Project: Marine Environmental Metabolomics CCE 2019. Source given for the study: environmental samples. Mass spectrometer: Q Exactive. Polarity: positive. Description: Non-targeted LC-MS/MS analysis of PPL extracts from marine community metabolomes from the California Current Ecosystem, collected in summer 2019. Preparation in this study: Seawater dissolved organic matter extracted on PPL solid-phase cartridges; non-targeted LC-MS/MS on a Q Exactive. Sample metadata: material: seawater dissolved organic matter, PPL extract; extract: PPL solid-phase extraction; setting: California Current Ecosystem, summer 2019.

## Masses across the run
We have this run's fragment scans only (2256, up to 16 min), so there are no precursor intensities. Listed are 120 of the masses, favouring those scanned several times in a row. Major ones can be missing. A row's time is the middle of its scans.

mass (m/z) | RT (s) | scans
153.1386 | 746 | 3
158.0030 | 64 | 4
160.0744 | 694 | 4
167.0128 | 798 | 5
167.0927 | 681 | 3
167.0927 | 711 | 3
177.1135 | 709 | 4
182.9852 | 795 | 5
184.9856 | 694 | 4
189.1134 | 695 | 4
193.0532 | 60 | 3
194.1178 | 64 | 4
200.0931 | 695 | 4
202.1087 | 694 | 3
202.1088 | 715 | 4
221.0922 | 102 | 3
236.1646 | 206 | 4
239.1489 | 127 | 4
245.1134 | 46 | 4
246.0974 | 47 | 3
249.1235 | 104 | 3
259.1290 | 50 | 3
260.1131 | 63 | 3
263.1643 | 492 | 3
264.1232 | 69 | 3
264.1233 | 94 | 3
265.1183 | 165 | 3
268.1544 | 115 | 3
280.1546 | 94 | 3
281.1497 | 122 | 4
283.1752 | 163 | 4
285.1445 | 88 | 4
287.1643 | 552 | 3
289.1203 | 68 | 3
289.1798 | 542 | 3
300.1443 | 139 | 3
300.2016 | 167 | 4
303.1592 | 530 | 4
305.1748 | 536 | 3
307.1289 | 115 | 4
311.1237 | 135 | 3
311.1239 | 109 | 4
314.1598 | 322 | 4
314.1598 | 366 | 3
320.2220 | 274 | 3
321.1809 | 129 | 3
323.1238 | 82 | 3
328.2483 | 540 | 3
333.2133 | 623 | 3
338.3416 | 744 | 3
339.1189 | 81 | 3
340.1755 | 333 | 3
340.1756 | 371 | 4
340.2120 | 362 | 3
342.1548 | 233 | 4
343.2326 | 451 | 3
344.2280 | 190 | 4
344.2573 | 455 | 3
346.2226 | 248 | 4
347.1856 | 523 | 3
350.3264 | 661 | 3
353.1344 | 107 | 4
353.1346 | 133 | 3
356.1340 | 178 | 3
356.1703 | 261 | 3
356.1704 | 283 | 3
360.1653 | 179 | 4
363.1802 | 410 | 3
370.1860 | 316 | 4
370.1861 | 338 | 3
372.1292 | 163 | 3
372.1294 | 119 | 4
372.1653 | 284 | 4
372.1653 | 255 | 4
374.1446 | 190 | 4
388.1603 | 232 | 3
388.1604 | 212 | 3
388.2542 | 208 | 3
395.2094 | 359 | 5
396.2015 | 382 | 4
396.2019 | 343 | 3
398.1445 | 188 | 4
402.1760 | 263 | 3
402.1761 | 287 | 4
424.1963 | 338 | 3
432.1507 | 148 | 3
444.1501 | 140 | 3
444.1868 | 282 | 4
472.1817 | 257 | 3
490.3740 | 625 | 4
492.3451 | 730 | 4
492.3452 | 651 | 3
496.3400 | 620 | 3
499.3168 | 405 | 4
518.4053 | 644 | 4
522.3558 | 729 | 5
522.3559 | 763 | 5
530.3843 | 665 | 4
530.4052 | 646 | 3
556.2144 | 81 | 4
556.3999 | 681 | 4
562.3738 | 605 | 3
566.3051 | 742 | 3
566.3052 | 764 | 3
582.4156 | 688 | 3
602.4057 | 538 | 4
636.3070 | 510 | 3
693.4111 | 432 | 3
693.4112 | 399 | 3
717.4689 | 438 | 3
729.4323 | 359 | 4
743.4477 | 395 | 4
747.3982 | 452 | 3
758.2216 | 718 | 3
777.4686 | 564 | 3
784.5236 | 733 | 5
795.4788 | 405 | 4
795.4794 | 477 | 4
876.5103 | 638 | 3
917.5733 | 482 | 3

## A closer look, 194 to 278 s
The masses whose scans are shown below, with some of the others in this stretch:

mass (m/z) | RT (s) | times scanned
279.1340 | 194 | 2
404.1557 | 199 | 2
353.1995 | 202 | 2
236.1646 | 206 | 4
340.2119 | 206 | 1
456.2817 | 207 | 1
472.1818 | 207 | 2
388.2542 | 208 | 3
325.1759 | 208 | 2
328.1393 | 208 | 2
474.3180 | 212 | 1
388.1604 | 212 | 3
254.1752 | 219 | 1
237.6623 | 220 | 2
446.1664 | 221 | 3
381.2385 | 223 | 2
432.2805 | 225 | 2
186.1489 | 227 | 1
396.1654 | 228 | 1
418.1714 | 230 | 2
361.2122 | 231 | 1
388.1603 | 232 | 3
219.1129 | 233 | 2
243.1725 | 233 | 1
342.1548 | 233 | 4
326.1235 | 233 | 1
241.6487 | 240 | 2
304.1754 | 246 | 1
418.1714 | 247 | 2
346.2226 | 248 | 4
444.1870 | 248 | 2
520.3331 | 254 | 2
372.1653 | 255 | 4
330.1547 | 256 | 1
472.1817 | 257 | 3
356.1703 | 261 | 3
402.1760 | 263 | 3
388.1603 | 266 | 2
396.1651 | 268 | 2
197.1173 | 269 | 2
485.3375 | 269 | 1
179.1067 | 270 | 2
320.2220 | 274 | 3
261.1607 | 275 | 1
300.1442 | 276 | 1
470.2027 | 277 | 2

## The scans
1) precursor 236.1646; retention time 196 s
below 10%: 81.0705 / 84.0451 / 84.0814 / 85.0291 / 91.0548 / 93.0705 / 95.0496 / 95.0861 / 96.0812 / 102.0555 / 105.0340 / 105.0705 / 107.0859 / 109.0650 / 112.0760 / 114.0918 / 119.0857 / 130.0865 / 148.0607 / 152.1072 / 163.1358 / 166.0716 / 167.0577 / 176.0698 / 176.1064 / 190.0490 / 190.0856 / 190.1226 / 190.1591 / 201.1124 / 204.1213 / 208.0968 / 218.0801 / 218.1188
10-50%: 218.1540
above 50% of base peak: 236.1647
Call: The ion is C14H22NO2+. Estimated probability 0.93.
Assigned peaks:
  81.0705: C6H9+ (loss of C8H13NO2)
  84.0451: C4H6NO+ (loss of C10H16O)
  84.0814: C5H10N+ (loss of C9H12O2)
  85.0291: C4H5O2+ (loss of C10H17N)
  91.0548: C7H7+ (loss of C7H15NO2)
  93.0705: C7H9+ (loss of C7H13NO2)
  95.0496: C6H7O+ (loss of C8H15NO)
  95.0861: C7H11+ (loss of C7H11NO2)
  96.0812: C6H10N+ (loss of C8H12O2)
  102.0555: C4H8NO2+ (loss of C10H14)
  105.0340: C7H5O+ (loss of C7H17NO)
  105.0705: C8H9+ (loss of C6H13NO2)
  107.0859: C8H11+ (loss of C6H11NO2)
  109.0650: C7H9O+ (loss of C7H13NO)
  112.0760: C6H10NO+ (loss of C8H12O)
  114.0918: C6H12NO+ (loss of C8H10O)
  119.0857: C9H11+ (loss of C5H11NO2)
  130.0865: C6H12NO2+ (loss of C8H10)
  152.1072: C9H14NO+ (loss of C5H8O)
  190.1226: C12H16NO+ (loss of C2H6O)
  190.1591: C13H20N+ (loss of CH2O2)
  218.1540: C14H20NO+ (loss of H2O)
  236.1647: C14H22NO2+ (precursor)

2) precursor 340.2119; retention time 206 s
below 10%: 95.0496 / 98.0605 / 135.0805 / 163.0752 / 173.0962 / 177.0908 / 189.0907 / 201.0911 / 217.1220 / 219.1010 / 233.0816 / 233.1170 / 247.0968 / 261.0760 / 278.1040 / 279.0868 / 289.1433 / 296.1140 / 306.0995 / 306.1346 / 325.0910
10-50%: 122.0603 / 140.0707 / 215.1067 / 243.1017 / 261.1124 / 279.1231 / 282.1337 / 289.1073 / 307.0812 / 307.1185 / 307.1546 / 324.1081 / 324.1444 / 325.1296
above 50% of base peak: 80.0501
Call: The ion is C18H30NO5+. Some main peaks are unassigned, so the spectrum may be mixed.

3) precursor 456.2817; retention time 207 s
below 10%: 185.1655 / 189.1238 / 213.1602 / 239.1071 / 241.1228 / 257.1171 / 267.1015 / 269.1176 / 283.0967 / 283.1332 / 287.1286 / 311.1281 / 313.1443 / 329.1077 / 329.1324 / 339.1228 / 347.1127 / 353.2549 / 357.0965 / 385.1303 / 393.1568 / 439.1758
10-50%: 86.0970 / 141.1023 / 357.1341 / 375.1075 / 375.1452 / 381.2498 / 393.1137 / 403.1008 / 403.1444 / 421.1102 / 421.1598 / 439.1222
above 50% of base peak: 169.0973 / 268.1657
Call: Ion C21H38N5O6+, likely [M+H]+ of C21H37N5O6; structure open. Estimated probability 0.98.
Assigned peaks:
  86.0970: C5H12N+
  141.1023: C7H13N2O+
  169.0973: C8H13N2O2+
  185.1655: C10H21N2O+
  189.1238: C8H17N2O3+
  213.1602: C11H21N2O2+
  239.1071: C16H15O2+
  241.1228: C16H17O2+
  268.1657: C13H22N3O3+ (loss of C8H16N2O3)
  283.1332: C18H19O3+
  353.2549: C18H33N4O3+ (loss of C3H5NO3)
  381.2498: C19H33N4O4+ (loss of C2H5NO2)

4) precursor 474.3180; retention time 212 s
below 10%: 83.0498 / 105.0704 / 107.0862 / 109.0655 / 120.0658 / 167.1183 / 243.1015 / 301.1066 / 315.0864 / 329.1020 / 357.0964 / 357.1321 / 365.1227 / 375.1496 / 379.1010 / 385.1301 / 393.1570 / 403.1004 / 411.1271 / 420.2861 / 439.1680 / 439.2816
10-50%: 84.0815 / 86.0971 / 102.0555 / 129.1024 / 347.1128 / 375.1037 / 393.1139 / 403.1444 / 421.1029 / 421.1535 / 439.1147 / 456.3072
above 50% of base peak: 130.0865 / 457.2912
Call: Ion formula probably C23H44N3O7+. Estimated probability 0.72.
Assigned peaks:
  83.0498: C5H7O+
  84.0815: C5H10N+
  86.0971: C5H12N+
  102.0555: C4H8NO2+
  105.0704: C8H9+
  107.0862: C8H11+
  109.0655: C7H9O+
  120.0658: C4H10NO3+
  129.1024: C6H13N2O+
  130.0865: C6H12NO2+
  167.1183: C9H15N2O+
  420.2861: C23H38N3O4+ (loss of 3 H2O)
  439.2816: C23H39N2O6+ (loss of H2O + NH3)
  456.3072: C23H42N3O6+ (loss of H2O)
  457.2912: C23H41N2O7+ (loss of NH3)

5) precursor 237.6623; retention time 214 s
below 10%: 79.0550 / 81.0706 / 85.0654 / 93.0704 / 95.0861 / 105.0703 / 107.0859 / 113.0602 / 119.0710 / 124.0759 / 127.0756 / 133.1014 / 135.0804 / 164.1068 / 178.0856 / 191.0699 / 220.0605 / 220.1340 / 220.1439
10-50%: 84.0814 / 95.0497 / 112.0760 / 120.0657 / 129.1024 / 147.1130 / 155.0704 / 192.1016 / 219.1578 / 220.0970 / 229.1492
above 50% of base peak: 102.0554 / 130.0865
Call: No confident match or formula.

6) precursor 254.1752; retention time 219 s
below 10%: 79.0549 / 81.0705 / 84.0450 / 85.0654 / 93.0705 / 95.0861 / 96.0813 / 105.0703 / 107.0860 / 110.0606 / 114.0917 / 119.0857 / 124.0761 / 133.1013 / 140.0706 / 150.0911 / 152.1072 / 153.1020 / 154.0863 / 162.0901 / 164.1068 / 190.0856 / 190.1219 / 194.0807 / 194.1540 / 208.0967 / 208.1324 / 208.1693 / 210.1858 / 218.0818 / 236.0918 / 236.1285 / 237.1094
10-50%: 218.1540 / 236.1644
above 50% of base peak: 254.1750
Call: Ion C14H24NO3+, likely [M+H]+ of C14H23NO3; structure open. Estimated probability 0.83.
Assigned peaks:
  79.0549: C6H7+ (loss of C8H17NO3)
  81.0705: C6H9+ (loss of C8H15NO3)
  84.0450: C4H6NO+ (loss of C10H18O2)
  85.0654: C5H9O+ (loss of C9H15NO2)
  93.0705: C7H9+ (loss of C7H15NO3)
  95.0861: C7H11+ (loss of C7H13NO3)
  96.0813: C6H10N+ (loss of C8H14O3)
  105.0703: C8H9+ (loss of C6H15NO3)
  107.0860: C8H11+ (loss of C6H13NO3)
  110.0606: C6H8NO+ (loss of C8H16O2)
  114.0917: C6H12NO+ (loss of C8H12O2)
  119.0857: C9H11+ (loss of C5H13NO3)
  124.0761: C7H10NO+ (loss of C7H14O2)
  140.0706: C7H10NO2+ (loss of C7H14O)
  150.0911: C9H12NO+ (loss of C5H12O2)
  152.1072: C9H14NO+ (loss of C5H10O2)
  154.0863: C8H12NO2+ (loss of C6H12O)
  164.1068: C10H14NO+ (loss of C4H10O2)
  194.1540: C12H20NO+ (loss of C2H4O2)
  210.1858: C13H24NO+ (loss of CO2)
  218.1540: C14H20NO+ (loss of 2 H2O)
  254.1750: C14H24NO3+ (precursor)

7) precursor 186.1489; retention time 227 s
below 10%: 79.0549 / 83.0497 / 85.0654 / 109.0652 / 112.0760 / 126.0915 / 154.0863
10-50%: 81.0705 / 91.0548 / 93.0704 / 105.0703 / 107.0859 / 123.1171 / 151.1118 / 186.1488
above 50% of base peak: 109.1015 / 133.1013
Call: The ion is C10H20NO2+. May be an in-source fragment. Estimated probability 1.00.
Assigned peaks:
  79.0549: C6H7+
  81.0705: C6H9+ (loss of C4H11NO2)
  83.0497: C5H7O+ (loss of C5H13NO)
  85.0654: C5H9O+ (loss of C5H11NO)
  91.0548: C7H7+
  93.0704: C7H9+
  105.0703: C8H9+
  107.0859: C8H11+
  109.0652: C7H9O+
  109.1015: C8H13+ (loss of C2H7NO2)
  123.1171: C9H15+ (loss of CH5NO2)
  151.1118: C10H15O+ (loss of H2O + NH3)
  186.1488: C10H20NO2+ (precursor)

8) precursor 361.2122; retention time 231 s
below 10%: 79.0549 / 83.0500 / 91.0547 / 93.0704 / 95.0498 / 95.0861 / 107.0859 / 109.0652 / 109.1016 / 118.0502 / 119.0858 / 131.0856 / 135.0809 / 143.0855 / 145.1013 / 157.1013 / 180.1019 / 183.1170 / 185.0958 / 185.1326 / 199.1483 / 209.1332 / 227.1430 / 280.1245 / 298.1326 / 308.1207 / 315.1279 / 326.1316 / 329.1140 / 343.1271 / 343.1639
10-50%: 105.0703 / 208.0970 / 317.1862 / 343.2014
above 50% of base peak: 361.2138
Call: Ion C20H29N2O4+, likely [M+H]+ of C20H28N2O4; structure open. Estimated probability 0.73.
Assigned peaks:
  79.0549: C6H7+
  83.0500: C5H7O+
  91.0547: C7H7+
  93.0704: C7H9+
  95.0498: C6H7O+
  95.0861: C7H11+
  105.0703: C8H9+
  107.0859: C8H11+
  109.0652: C7H9O+
  109.1016: C8H13+
  118.0502: C4H8NO3+
  119.0858: C9H11+
  131.0856: C10H11+
  135.0809: C9H11O+
  143.0855: C11H11+
  157.1013: C12H13+
  180.1019: C10H14NO2+ (loss of C10H15NO2)
  183.1170: C14H15+ (loss of C6H14N2O4)
  185.0958: C13H13O+ (loss of C7H16N2O3)
  185.1326: C14H17+ (loss of C6H12N2O4)
  199.1483: C15H19+ (loss of C5H10N2O4)
  208.0970: C11H14NO3+ (loss of C9H15NO)
  209.1332: C16H17+ (loss of C4H12N2O4)
  227.1430: C16H19O+ (loss of C4H10N2O3)
  317.1862: C18H25N2O3+ (loss of C2H4O)
  361.2138: C20H29N2O4+ (precursor)

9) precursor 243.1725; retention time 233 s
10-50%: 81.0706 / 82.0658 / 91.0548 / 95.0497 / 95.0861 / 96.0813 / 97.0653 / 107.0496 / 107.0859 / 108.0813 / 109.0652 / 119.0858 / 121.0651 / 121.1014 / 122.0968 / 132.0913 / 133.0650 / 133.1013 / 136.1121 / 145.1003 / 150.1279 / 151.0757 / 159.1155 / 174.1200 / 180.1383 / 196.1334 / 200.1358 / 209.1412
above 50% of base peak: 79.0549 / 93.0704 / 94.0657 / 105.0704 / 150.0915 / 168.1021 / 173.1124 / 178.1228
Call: Small ions: 150.1279 C10H16N+, 122.0968 C8H12N+, 121.1014 C9H13+, 121.0651 C8H9O+, 119.0858 C9H11+, 109.0652 C7H9O+, 108.0813 C7H10N+, 107.0859 C8H11+, 107.0496 C7H7O+, 105.0704 C8H9+, 97.0653 C6H9O+, 96.0813 C6H10N+, 95.0861 C7H11+, 95.0497 C6H7O+, 94.0657 C6H8N+, 93.0704 C7H9+, 91.0548 C7H7+, 82.0658 C5H8N+, 81.0706 C6H9+, 79.0549 C6H7+.

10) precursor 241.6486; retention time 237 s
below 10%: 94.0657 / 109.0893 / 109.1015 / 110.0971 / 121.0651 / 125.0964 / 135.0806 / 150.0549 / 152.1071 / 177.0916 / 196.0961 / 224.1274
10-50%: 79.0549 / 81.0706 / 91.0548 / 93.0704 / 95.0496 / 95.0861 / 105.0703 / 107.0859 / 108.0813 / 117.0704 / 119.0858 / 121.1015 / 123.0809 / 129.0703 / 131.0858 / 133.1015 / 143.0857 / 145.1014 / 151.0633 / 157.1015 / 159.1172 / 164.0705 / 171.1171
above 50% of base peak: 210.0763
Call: No annotation.

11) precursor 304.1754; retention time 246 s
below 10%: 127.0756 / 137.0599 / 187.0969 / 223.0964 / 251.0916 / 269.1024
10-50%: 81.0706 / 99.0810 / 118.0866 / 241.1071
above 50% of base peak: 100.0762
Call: The ion is C14H26NO6+. Estimated probability 0.93.
Assigned peaks:
  81.0706: C6H9+
  99.0810: C6H11O+
  100.0762: C5H10NO+
  118.0866: C5H12NO2+ (loss of C9H14O4)
  127.0756: C7H11O2+ (loss of C7H15NO4)
  137.0599: C8H9O2+
  187.0969: C9H15O4+ (loss of C5H11NO2)
  223.0964: C12H15O4+
  241.1071: C12H17O5+

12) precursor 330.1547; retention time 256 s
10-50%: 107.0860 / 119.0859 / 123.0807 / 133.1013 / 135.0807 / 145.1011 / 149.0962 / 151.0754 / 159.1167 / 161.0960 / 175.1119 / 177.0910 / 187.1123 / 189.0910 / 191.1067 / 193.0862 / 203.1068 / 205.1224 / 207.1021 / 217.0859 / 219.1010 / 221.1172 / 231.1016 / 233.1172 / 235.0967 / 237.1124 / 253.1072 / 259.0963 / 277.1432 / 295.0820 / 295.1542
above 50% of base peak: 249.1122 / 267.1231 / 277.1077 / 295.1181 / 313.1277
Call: Ion C15H24NO7+, likely [M+NH4]+ of C15H20O7; structure open. Estimated probability 0.98.
Assigned peaks:
  107.0860: C8H11+
  119.0859: C9H11+
  123.0807: C8H11O+
  135.0807: C9H11O+ (loss of C6H13NO6)
  149.0962: C10H13O+ (loss of C5H11NO6)
  151.0754: C9H11O2+ (loss of C6H13NO5)
  159.1167: C12H15+ (loss of C3H9NO7)
  161.0960: C11H13O+ (loss of C4H11NO6)
  175.1119: C12H15O+ (loss of C3H9NO6)
  177.0910: C11H13O2+ (loss of C4H11NO5)
  187.1123: C13H15O+
  189.0910: C12H13O2+
  191.1067: C12H15O2+ (loss of C3H9NO5)
  193.0862: C11H13O3+ (loss of C4H11NO4)
  203.1068: C13H15O2+
  205.1224: C13H17O2+ (loss of C2H7NO5)
  207.1021: C12H15O3+ (loss of C3H9NO4)
  217.0859: C13H13O3+
  221.1172: C13H17O3+ (loss of C2H7NO4)
  231.1016: C14H15O3+
  233.1172: C14H17O3+
  235.0967: C13H15O4+
  237.1124: C13H17O4+ (loss of C2H7NO3)
  249.1122: C14H17O4+
  253.1072: C13H17O5+ (loss of C2H7NO2)
  267.1231: C14H19O5+ (loss of CH5NO2)
  277.1077: C15H17O5+ (loss of 2 H2O + NH3)
  295.1181: C15H19O6+ (loss of H2O + NH3)

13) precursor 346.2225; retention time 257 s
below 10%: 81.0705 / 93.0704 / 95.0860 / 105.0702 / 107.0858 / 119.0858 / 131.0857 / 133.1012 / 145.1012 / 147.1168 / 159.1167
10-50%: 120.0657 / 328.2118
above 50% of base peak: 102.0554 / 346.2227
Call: Ion C17H32NO6+, likely [M+H]+ of C17H31NO6; structure open. Estimated probability 0.75.
Assigned peaks:
  81.0705: C6H9+
  93.0704: C7H9+
  95.0860: C7H11+
  102.0554: C4H8NO2+
  105.0702: C8H9+
  107.0858: C8H11+
  119.0858: C9H11+
  120.0657: C4H10NO3+
  131.0857: C10H11+
  147.1168: C11H15+
  159.1167: C12H15+
  346.2227: C17H32NO6+ (precursor)

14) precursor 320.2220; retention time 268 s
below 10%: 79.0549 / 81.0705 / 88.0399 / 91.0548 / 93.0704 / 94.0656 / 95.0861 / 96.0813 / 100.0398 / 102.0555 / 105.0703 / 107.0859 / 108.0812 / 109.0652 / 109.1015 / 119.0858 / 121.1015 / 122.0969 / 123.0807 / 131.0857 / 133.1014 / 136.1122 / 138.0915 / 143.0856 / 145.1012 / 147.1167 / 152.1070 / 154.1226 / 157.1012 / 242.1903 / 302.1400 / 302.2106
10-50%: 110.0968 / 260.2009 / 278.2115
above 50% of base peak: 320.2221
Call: The ion is C19H30NO3+. Estimated probability 1.00.
Assigned peaks:
  79.0549: C6H7+
  81.0705: C6H9+
  88.0399: C3H6NO2+
  91.0548: C7H7+
  93.0704: C7H9+
  94.0656: C6H8N+
  95.0861: C7H11+
  96.0813: C6H10N+
  100.0398: C4H6NO2+
  102.0555: C4H8NO2+
  105.0703: C8H9+
  107.0859: C8H11+
  108.0812: C7H10N+
  109.0652: C7H9O+
  109.1015: C8H13+
  110.0968: C7H12N+
  119.0858: C9H11+
  121.1015: C9H13+ (loss of C10H17NO3)
  122.0969: C8H12N+ (loss of C11H18O3)
  123.0807: C8H11O+ (loss of C11H19NO2)
  131.0857: C10H11+ (loss of C9H19NO3)
  136.1122: C9H14N+ (loss of C10H16O3)
  138.0915: C8H12NO+ (loss of C11H18O2)
  143.0856: C11H11+ (loss of C8H19NO3)
  147.1167: C11H15+ (loss of C8H15NO3)
  152.1070: C9H14NO+ (loss of C10H16O2)
  154.1226: C9H16NO+ (loss of C10H14O2)
  157.1012: C12H13+ (loss of C7H17NO3)
  242.1903: C17H24N+ (loss of C2H6O3)
  260.2009: C17H26NO+ (loss of C2H4O2)
  320.2221: C19H30NO3+ (precursor)

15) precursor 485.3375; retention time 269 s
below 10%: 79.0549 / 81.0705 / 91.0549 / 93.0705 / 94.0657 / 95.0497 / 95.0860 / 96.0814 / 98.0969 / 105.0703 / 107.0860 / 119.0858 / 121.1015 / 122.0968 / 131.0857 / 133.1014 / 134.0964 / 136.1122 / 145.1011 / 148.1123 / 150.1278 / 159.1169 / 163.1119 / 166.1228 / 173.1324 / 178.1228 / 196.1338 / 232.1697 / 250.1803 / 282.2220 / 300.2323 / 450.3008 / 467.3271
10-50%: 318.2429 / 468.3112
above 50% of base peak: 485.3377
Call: The ion is C29H45N2O4+. Estimated probability 0.99.
Assigned peaks:
  79.0549: C6H7+
  81.0705: C6H9+
  91.0549: C7H7+
  93.0705: C7H9+
  94.0657: C6H8N+
  95.0497: C6H7O+
  95.0860: C7H11+
  96.0814: C6H10N+
  98.0969: C6H12N+
  105.0703: C8H9+
  107.0860: C8H11+
  119.0858: C9H11+
  121.1015: C9H13+
  122.0968: C8H12N+
  131.0857: C10H11+
  134.0964: C9H12N+
  136.1122: C9H14N+
  148.1123: C10H14N+
  150.1278: C10H16N+
  159.1169: C12H15+
  163.1119: C11H15O+
  166.1228: C10H16NO+
  173.1324: C13H17+
  178.1228: C11H16NO+
  196.1338: C11H18NO2+
  232.1697: C15H22NO+
  250.1803: C15H24NO2+
  282.2220: C20H28N+
  300.2323: C20H30NO+ (loss of C9H15NO3)
  318.2429: C20H32NO2+ (loss of C9H13NO2)
  450.3008: C29H40NO3+ (loss of H2O + NH3)
  467.3271: C29H43N2O3+ (loss of H2O)
  468.3112: C29H42NO4+ (loss of NH3)
  485.3377: C29H45N2O4+ (precursor)

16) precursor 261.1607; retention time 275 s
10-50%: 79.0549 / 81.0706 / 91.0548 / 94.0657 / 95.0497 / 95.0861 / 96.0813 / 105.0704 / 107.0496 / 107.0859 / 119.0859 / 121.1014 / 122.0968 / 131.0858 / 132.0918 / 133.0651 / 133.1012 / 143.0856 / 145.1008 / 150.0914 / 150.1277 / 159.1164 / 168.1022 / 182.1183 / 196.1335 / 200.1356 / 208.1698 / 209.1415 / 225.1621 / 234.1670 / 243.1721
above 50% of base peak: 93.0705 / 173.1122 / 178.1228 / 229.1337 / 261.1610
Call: Small ions: 150.1277 C10H16N+, 143.0856 C11H11+, 131.0858 C10H11+, 122.0968 C8H12N+, 121.1014 C9H13+, 119.0859 C9H11+, 107.0859 C8H11+, 107.0496 C7H7O+, 105.0704 C8H9+, 96.0813 C6H10N+, 95.0861 C7H11+, 95.0497 C6H7O+, 94.0657 C6H8N+, 93.0705 C7H9+, 91.0548 C7H7+, 81.0706 C6H9+, 79.0549 C6H7+.

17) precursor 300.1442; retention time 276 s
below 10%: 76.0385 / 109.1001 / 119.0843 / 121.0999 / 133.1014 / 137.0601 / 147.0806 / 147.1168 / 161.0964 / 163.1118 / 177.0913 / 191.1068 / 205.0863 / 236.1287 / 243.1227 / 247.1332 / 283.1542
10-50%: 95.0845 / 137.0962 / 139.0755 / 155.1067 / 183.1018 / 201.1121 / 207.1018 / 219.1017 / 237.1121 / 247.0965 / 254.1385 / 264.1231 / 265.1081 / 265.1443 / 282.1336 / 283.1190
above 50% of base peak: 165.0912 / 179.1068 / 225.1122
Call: The ion is C14H22NO6+. Estimated probability 1.00. Class: Carboxylic acids and derivatives.
Assigned peaks:
  137.0601: C8H9O2+ (loss of C6H13NO4)
  137.0962: C9H13O+ (loss of C5H9NO5)
  139.0755: C8H11O2+ (loss of C6H11NO4)
  147.0806: C10H11O+ (loss of C4H11NO5)
  147.1168: C11H15+ (loss of C3H7NO6)
  155.1067: C9H15O2+ (loss of C5H7NO4)
  161.0964: C11H13O+ (loss of C3H9NO5)
  163.1118: C11H15O+ (loss of C3H7NO5)
  165.0912: C10H13O2+ (loss of C4H9NO4)
  177.0913: C11H13O2+ (loss of C3H9NO4)
  179.1068: C11H15O2+ (loss of C3H7NO4)
  183.1018: C10H15O3+ (loss of C4H7NO3)
  191.1068: C12H15O2+ (loss of C2H7NO4)
  201.1121: C10H17O4+ (loss of C4H5NO2)
  205.0863: C12H13O3+
  207.1018: C12H15O3+ (loss of C2H7NO3)
  219.1017: C13H15O3+
  225.1122: C12H17O4+ (loss of C2H5NO2)
  236.1287: C13H18NO3+ (loss of CH2O2 + H2O)
  237.1121: C13H17O4+ (loss of CH5NO2)
  243.1227: C12H19O5+ (loss of C2H3NO)
  247.0965: C14H15O4+ (loss of 2 H2O + NH3)
  264.1231: C14H18NO4+ (loss of 2 H2O)
  265.1081: C14H17O5+ (loss of H2O + NH3)
  283.1190: C14H19O6+ (loss of NH3)

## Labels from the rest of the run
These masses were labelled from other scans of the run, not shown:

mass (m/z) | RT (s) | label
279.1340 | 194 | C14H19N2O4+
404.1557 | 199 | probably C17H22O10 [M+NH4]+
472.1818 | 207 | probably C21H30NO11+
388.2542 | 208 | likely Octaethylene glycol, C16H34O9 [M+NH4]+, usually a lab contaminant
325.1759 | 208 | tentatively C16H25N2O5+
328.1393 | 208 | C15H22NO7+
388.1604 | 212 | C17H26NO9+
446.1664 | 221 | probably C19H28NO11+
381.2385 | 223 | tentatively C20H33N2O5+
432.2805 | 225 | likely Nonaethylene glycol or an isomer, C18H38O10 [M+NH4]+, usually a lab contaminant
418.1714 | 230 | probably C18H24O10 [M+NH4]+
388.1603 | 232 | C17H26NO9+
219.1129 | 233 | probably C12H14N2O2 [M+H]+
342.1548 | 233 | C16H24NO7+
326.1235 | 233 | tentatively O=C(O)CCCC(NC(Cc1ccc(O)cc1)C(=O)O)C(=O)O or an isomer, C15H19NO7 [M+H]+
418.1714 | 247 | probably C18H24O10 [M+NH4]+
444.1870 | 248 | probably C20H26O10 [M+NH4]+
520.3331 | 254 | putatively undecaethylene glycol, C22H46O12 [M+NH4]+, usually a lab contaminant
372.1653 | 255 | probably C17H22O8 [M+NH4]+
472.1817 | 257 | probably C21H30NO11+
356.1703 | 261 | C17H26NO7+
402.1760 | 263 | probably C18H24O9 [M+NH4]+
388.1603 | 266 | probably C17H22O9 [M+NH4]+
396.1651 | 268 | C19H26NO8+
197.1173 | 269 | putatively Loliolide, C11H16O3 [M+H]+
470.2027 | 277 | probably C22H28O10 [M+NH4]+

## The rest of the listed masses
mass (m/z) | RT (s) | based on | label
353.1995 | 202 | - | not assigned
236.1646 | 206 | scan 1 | C14H22NO2+
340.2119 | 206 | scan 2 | probably C18H30NO5+ (the spectrum may be mixed)
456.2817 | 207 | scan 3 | probably C21H37N5O6 [M+H]+
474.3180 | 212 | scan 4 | tentatively C23H44N3O7+
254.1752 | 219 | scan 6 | probably C14H23NO3 [M+H]+
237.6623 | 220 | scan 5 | not assigned
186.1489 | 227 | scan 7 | C10H20NO2+
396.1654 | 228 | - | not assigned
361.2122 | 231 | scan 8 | probably C20H28N2O4 [M+H]+
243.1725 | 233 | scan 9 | not assigned
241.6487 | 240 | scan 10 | not assigned
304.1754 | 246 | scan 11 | C14H26NO6+
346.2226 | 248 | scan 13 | probably C17H31NO6 [M+H]+
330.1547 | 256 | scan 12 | probably C15H20O7 [M+NH4]+
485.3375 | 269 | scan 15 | C29H45N2O4+
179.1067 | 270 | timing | probably [M+H-H2O]+ of the molecule that gives 197.1173 (putatively Loliolide)
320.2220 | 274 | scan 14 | C19H30NO3+
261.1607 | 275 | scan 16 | not assigned
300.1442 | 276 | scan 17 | C14H22NO6+

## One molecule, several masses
- At 269 s, 2 masses probably come from one molecule, putatively Loliolide (C11H16O3): 197.1173 [M+H]+ and 179.1067 [M+H-H2O]+.